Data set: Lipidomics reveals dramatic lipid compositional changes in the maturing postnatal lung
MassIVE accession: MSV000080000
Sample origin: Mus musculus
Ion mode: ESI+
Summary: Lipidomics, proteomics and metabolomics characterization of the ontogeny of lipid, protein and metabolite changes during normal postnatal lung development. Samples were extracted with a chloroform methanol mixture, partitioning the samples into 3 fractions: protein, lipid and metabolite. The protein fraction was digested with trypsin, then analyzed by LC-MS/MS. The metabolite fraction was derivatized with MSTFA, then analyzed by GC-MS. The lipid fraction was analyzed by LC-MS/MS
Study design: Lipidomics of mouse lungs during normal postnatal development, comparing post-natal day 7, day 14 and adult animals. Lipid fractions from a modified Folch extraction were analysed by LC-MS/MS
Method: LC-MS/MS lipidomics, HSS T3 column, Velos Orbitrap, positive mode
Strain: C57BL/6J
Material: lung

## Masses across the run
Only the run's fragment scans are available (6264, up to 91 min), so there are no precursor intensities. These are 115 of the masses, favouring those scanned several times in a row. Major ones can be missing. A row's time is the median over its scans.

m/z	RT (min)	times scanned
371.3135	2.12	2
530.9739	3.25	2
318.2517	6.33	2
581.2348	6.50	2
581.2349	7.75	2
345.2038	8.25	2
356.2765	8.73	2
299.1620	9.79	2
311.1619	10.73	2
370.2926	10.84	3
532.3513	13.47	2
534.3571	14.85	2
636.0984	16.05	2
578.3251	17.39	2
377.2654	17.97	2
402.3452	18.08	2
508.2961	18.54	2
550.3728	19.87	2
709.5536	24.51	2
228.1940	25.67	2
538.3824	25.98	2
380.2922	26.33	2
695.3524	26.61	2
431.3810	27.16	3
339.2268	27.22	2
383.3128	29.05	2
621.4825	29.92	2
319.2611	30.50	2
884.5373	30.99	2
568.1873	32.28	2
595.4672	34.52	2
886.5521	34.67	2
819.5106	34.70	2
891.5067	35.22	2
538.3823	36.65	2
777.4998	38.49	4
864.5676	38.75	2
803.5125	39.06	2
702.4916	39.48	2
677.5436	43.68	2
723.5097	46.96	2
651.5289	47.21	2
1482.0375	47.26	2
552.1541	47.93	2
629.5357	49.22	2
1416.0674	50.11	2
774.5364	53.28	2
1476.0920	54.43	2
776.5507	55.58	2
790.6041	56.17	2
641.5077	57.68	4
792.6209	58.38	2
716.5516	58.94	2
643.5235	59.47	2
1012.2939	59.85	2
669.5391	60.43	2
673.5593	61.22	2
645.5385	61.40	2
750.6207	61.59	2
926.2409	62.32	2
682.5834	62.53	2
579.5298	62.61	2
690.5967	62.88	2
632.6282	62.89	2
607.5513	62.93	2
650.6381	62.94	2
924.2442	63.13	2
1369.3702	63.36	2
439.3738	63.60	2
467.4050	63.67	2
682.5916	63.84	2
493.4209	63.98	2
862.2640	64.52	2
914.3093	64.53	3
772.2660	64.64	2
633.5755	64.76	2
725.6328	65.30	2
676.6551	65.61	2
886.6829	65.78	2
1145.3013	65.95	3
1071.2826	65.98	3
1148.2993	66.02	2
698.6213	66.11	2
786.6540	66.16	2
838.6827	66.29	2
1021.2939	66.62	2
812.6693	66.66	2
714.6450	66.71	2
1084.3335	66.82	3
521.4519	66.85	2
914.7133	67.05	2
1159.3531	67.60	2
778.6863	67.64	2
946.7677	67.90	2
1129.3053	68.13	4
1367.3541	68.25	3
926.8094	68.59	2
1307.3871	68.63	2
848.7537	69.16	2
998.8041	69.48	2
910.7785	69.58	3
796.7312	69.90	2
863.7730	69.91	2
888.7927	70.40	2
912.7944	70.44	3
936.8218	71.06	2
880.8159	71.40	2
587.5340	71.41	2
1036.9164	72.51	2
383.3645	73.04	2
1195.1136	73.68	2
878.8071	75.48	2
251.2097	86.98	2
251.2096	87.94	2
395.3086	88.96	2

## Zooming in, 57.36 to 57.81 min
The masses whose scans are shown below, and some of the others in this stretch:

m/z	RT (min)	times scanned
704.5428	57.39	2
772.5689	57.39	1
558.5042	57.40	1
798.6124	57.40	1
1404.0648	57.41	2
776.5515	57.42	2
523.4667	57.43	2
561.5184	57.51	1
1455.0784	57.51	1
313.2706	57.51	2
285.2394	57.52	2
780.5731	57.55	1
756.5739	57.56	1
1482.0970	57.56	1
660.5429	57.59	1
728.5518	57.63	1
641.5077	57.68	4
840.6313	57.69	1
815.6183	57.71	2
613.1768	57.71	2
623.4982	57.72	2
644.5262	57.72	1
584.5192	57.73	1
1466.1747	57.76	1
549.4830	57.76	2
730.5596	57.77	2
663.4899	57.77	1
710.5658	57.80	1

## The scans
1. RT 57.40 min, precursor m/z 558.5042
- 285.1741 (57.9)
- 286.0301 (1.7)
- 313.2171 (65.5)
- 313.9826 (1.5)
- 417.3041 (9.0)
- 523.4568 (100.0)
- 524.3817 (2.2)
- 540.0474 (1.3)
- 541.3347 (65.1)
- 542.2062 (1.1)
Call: Ion formula probably C33H68NO5+. This scan alone may not settle the call.

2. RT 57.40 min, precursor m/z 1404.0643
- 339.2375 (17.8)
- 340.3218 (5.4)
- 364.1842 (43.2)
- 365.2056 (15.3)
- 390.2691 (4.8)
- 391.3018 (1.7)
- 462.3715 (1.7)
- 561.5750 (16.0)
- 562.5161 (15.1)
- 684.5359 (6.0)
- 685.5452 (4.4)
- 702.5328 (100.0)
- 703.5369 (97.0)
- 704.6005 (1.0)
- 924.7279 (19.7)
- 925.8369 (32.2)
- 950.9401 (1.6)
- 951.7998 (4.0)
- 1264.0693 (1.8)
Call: Ion formula probably C78H153N2O14P2+. Another ion of the same compound would help confirm this. Some main peaks are unassigned, so the spectrum may be mixed.

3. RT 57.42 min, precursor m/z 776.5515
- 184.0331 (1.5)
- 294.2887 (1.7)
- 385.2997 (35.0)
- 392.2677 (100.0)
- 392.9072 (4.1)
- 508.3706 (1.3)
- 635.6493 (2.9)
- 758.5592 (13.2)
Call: Ion formula C45H79NO7P+; adduct and structure open. This scan alone may not settle the call. Confidence 0.97.

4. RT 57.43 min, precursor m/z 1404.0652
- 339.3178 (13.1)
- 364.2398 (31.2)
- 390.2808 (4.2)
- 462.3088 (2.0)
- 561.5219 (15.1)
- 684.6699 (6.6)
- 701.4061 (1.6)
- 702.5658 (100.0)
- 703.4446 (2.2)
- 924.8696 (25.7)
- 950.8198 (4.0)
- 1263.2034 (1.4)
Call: Ion formula probably C78H153N2O14P2+. Another ion of the same compound would help confirm this. Some main peaks are unassigned, so the spectrum may be mixed.

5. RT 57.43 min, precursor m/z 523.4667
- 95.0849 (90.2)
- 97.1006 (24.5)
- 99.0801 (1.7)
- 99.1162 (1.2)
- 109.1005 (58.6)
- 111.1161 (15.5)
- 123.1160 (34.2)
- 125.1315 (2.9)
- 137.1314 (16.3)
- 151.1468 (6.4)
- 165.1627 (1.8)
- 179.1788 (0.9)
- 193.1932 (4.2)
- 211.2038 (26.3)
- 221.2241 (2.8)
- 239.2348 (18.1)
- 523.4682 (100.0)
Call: Ion formula C33H63O4+; adduct and structure open. Confidence 0.96.
Annotated peaks:
- 523.4682 = C33H63O4+ (precursor)
- 239.2348 = C16H31O+
- 211.2038 = C14H27O+
- 193.1932 = C14H25+
- 151.1468 = C11H19+
- 137.1314 = C10H17+
- 123.1160 = C9H15+
- 111.1161 = C8H15+
- 109.1005 = C8H13+
- 97.1006 = C7H13+
- 95.0849 = C7H11+

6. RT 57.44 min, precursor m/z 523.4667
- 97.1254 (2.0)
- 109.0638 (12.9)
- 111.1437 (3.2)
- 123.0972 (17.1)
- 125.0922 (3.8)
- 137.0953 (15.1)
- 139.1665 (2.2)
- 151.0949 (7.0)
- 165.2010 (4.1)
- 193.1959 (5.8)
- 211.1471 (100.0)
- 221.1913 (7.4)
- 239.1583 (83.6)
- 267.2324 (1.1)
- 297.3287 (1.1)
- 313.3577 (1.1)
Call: Ion formula probably C33H63O4+.
Annotated peaks:
- 211.1471 = C16H19+
- 151.0949 = C6H15O4+
- 137.0953 = C9H13O+
- 109.0638 = C7H9O+

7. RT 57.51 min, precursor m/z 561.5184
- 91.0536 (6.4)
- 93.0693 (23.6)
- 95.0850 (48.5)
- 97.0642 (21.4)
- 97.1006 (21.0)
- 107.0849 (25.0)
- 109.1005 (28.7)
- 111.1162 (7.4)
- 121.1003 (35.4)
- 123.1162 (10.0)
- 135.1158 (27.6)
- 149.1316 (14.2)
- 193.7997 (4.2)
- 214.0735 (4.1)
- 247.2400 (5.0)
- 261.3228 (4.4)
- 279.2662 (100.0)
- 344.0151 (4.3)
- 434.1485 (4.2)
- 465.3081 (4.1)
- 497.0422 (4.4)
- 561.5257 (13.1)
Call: Ion C37H69O3+, likely [M+H]+ of C37H68O3; structure open. Confidence 0.80.
Annotated peaks:
- 561.5257 = C37H69O3+ (precursor)
- 279.2662 = C19H35O+
- 247.2400 = C18H31+
- 149.1316 = C11H17+
- 135.1158 = C10H15+
- 123.1162 = C9H15+
- 121.1003 = C9H13+
- 111.1162 = C8H15+
- 109.1005 = C8H13+
- 107.0849 = C8H11+
- 97.1006 = C7H13+
- 97.0642 = C6H9O+
- 95.0850 = C7H11+
- 93.0693 = C7H9+
- 91.0536 = C7H7+

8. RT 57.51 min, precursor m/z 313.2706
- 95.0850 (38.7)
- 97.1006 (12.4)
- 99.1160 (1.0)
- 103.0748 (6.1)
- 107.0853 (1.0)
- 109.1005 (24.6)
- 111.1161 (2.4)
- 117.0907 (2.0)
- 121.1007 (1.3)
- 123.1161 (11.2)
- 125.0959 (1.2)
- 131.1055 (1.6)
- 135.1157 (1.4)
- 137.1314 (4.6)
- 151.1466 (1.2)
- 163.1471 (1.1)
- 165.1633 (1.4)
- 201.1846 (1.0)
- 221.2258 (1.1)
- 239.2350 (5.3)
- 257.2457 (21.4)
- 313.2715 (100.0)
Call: Ion formula C19H37O3+; adduct and structure open. Confidence 1.00.
Annotated peaks:
- 313.2715 = C19H37O3+ (precursor)
- 257.2457 = C16H33O2+ (loss of C3H4O)
- 239.2350 = C16H31O+ (loss of C3H6O2)
- 137.1314 = C10H17+
- 131.1055 = C7H15O2+
- 123.1161 = C9H15+
- 117.0907 = C6H13O2+
- 111.1161 = C8H15+
- 109.1005 = C8H13+
- 103.0748 = C5H11O2+
- 97.1006 = C7H13+
- 95.0850 = C7H11+

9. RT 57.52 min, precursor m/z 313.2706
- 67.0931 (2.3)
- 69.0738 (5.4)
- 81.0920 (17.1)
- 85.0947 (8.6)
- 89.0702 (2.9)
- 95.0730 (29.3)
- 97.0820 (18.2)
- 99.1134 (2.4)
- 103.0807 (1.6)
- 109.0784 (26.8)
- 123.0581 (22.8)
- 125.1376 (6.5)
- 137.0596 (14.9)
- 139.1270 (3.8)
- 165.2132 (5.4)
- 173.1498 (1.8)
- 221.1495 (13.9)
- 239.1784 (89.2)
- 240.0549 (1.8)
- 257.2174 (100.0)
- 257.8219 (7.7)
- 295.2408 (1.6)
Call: Ion formula C19H37O3+; adduct and structure open. This scan alone may not settle the call. Some main peaks are unassigned, so the spectrum may be mixed.

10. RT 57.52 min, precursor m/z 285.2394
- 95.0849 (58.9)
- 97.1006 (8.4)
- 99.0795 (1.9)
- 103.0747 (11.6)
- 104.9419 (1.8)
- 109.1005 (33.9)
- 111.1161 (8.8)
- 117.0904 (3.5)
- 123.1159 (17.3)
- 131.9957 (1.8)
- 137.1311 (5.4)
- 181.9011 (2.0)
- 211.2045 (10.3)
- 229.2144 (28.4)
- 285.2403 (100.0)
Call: Ion formula C17H33O3+; adduct and structure open. Confidence 1.00. Class: Glycerolipids.
Annotated peaks:
- 285.2403 = C17H33O3+ (precursor)
- 229.2144 = C14H29O2+ (loss of C3H4O)
- 211.2045 = C14H27O+ (loss of C3H6O2)
- 137.1311 = C10H17+
- 123.1159 = C9H15+
- 117.0904 = C6H13O2+
- 111.1161 = C8H15+
- 109.1005 = C8H13+
- 103.0747 = C5H11O2+
- 97.1006 = C7H13+
- 95.0849 = C7H11+

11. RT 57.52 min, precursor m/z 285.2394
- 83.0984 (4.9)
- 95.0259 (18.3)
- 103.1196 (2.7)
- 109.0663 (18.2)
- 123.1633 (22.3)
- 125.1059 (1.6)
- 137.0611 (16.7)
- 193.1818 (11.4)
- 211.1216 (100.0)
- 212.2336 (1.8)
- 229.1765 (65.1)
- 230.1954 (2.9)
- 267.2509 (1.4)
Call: Ion formula C17H33O3+; adduct and structure open. This scan alone may not settle the call. Some main peaks are unassigned, so the spectrum may be mixed.

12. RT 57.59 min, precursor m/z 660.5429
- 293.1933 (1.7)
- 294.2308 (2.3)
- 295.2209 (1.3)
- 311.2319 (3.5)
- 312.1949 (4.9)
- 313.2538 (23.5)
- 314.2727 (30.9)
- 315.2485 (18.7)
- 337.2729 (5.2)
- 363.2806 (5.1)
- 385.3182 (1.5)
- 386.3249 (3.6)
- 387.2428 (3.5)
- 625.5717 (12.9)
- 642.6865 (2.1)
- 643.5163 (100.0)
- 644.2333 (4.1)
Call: Ion formula probably C41H72NO5+. The selected precursor is its M+2 isotope peak. Confidence 0.64.

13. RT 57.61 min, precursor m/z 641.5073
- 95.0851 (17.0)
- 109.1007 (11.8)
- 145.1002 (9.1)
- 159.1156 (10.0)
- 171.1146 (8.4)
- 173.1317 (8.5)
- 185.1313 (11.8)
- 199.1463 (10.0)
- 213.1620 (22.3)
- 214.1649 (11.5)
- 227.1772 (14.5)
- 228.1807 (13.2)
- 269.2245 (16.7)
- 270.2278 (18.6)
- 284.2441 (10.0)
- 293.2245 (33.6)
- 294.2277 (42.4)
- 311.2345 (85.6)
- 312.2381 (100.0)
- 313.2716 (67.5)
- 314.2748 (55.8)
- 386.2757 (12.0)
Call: Ion formula probably C41H69O5+. Confidence 0.85.
Annotated peaks:
- 313.2716 = C19H37O3+
- 311.2345 = C22H31O+
- 293.2245 = C22H29+
- 269.2245 = C20H29+
- 227.1772 = C17H23+
- 213.1620 = C16H21+
- 199.1463 = C15H19+
- 185.1313 = C14H17+
- 173.1317 = C13H17+
- 159.1156 = C12H15+
- 145.1002 = C11H13+
- 109.1007 = C8H13+
- 95.0851 = C7H11+

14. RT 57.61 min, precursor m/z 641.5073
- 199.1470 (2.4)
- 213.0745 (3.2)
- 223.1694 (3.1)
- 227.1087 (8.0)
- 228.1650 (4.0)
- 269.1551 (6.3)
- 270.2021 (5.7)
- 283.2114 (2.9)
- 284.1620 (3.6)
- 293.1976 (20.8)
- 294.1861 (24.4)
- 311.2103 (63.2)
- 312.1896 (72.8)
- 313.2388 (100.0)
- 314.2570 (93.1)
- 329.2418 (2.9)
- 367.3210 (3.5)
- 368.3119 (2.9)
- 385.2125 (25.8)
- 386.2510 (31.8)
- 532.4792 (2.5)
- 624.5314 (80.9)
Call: Ion formula probably C41H69O5+. This scan alone may not settle the call. Some main peaks are unassigned, so the spectrum may be mixed.

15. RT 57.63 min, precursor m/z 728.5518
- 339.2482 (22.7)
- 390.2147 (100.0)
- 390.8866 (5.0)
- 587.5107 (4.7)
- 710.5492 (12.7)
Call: Ion formula C41H79NO7P+; adduct and structure open. This scan alone may not settle the call. Confidence 0.97.
Annotated peaks:
- 587.5107 = C35H72O4P+

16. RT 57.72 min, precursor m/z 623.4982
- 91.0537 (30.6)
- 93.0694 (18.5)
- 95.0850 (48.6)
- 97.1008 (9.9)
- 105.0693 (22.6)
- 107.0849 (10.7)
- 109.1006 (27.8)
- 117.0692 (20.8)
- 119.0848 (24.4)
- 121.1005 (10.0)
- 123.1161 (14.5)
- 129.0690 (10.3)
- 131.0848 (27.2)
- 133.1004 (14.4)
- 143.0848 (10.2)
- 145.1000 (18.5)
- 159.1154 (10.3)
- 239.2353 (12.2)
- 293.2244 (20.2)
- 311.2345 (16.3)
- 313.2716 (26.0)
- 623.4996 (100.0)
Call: Ion C41H67O4+, likely [M+H-H2O]+ of C41H68O5; structure open. Confidence 0.96.
Annotated peaks:
- 623.4996 = C41H67O4+ (precursor)
- 313.2716 = C19H37O3+
- 311.2345 = C22H31O+
- 293.2244 = C22H29+
- 239.2353 = C16H31O+
- 159.1154 = C12H15+
- 145.1000 = C11H13+
- 143.0848 = C11H11+
- 133.1004 = C10H13+
- 131.0848 = C10H11+
- 129.0690 = C10H9+
- 123.1161 = C9H15+
- 121.1005 = C9H13+
- 119.0848 = C9H11+
- 117.0692 = C9H9+
- 109.1006 = C8H13+
- 107.0849 = C8H11+
- 105.0693 = C8H9+
- 97.1008 = C7H13+
- 95.0850 = C7H11+
- 93.0694 = C7H9+
- 91.0537 = C7H7+

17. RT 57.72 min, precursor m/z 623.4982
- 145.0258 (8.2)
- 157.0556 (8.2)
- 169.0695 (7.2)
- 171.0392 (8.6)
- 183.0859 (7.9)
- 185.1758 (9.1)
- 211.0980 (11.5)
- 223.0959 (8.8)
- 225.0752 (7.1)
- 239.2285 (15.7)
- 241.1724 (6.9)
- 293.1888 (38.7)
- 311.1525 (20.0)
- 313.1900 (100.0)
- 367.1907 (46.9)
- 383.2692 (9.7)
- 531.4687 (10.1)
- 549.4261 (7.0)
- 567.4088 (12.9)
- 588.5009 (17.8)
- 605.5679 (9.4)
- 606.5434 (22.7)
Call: Ion formula C41H67O4+; adduct and structure open. This scan alone may not settle the call. Some main peaks are unassigned, so the spectrum may be mixed.

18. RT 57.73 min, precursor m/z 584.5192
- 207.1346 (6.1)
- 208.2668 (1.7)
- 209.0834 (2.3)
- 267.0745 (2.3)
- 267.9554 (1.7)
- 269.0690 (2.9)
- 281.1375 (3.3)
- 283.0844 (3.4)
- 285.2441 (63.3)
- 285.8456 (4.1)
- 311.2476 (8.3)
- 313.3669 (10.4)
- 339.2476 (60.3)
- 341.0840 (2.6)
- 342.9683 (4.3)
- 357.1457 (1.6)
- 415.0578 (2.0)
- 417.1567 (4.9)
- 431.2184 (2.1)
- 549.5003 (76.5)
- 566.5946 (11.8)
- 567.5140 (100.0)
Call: Ion formula probably C35H70NO5+. Some main peaks are unassigned, so the spectrum may be mixed.

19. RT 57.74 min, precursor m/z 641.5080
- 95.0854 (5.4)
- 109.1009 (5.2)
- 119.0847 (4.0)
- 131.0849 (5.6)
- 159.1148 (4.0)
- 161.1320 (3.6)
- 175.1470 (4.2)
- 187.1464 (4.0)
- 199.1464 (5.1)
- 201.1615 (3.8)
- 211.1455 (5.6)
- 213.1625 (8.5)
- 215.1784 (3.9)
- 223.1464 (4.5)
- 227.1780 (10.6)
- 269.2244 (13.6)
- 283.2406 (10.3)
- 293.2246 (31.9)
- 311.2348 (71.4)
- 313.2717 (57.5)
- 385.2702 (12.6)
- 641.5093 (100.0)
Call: Ion formula probably C41H69O5+.
Annotated peaks:
- 641.5093 = C41H69O5+ (precursor)
- 385.2702 = C25H37O3+
- 313.2717 = C19H37O3+
- 311.2348 = C22H31O+
- 293.2246 = C22H29+
- 283.2406 = C21H31+
- 269.2244 = C20H29+
- 227.1780 = C17H23+
- 223.1464 = C17H19+
- 215.1784 = C16H23+
- 213.1625 = C16H21+
- 199.1464 = C15H19+
- 187.1464 = C14H19+
- 175.1470 = C13H19+
- 161.1320 = C12H17+
- 131.0849 = C10H11+
- 119.0847 = C9H11+
- 109.1009 = C8H13+
- 95.0854 = C7H11+

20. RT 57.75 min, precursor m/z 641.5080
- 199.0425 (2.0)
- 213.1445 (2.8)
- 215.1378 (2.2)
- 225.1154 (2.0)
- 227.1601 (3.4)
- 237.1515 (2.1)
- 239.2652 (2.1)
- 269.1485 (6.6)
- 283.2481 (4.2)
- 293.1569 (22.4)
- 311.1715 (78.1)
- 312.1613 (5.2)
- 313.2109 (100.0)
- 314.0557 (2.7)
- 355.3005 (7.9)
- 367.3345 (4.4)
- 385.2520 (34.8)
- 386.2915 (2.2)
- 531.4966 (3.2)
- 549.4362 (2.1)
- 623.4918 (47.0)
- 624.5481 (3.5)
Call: Ion formula C41H69O5+; adduct and structure open. This scan alone may not settle the call. Some main peaks are unassigned, so the spectrum may be mixed.

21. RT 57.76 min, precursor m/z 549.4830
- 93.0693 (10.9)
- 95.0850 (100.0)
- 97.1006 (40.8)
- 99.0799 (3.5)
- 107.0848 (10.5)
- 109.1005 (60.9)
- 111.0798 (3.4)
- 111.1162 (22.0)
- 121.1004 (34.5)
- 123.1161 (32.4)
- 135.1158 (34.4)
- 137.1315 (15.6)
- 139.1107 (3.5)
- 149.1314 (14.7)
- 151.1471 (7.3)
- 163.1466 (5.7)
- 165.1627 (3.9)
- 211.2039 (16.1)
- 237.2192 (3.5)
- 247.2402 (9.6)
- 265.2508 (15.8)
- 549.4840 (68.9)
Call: Ion formula C35H65O4+; adduct and structure open. Confidence 0.99.
Annotated peaks:
- 549.4840 = C35H65O4+ (precursor)
- 265.2508 = C18H33O+
- 247.2402 = C18H31+
- 211.2039 = C14H27O+
- 163.1466 = C12H19+
- 151.1471 = C11H19+
- 149.1314 = C11H17+
- 137.1315 = C10H17+
- 135.1158 = C10H15+
- 123.1161 = C9H15+
- 121.1004 = C9H13+
- 111.1162 = C8H15+
- 109.1005 = C8H13+
- 107.0848 = C8H11+
- 97.1006 = C7H13+
- 95.0850 = C7H11+
- 93.0693 = C7H9+

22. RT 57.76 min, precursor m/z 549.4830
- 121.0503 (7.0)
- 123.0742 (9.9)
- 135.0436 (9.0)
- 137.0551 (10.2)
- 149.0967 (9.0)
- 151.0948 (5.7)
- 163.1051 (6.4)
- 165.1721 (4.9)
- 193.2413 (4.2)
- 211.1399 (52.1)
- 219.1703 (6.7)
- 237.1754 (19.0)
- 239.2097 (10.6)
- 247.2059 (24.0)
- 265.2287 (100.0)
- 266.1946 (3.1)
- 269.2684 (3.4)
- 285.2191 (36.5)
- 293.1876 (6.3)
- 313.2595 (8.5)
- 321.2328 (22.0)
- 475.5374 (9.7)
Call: Ion formula C35H65O4+; adduct and structure open. This scan alone may not settle the call.

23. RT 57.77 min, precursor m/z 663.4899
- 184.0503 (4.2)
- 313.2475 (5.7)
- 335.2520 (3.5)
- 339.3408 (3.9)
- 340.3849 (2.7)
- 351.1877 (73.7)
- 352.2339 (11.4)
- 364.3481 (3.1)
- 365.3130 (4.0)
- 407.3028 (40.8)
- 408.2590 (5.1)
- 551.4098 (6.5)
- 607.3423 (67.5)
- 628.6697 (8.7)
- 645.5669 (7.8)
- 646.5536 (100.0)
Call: Ion formula C41H68NaO5+; adduct and structure open. Another ion of the same compound would help confirm this.

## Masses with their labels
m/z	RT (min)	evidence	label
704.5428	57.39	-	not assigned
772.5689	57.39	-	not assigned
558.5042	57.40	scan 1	tentatively C33H68NO5+
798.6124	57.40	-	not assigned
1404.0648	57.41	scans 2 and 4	tentatively C78H153N2O14P2+ (the spectrum may be mixed)
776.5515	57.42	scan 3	probably C45H79NO7P+
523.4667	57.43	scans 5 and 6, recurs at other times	C33H63O4+ (perhaps background, or a peak's tail)
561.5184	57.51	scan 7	probably C37H68O3 [M+H]+
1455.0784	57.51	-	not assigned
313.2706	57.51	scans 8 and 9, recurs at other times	C19H37O3+ (perhaps background, or a peak's tail)
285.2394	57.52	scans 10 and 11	C17H33O3+
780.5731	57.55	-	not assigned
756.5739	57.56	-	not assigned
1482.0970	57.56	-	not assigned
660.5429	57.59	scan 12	perhaps an isotope peak of C41H72NO5+
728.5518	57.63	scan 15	probably C41H79NO7P+
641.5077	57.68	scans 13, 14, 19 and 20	tentatively C41H69O5+
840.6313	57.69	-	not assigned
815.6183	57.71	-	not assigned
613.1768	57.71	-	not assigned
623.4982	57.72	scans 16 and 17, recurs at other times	probably C41H68O5 [M+H-H2O]+ (perhaps background, or a peak's tail)
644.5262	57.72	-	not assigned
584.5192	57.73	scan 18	tentatively C35H70NO5+ (the spectrum may be mixed)
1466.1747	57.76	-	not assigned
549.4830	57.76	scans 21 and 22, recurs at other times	C35H65O4+ (perhaps background, or a peak's tail)
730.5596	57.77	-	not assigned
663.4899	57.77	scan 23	probably C41H68NaO5+
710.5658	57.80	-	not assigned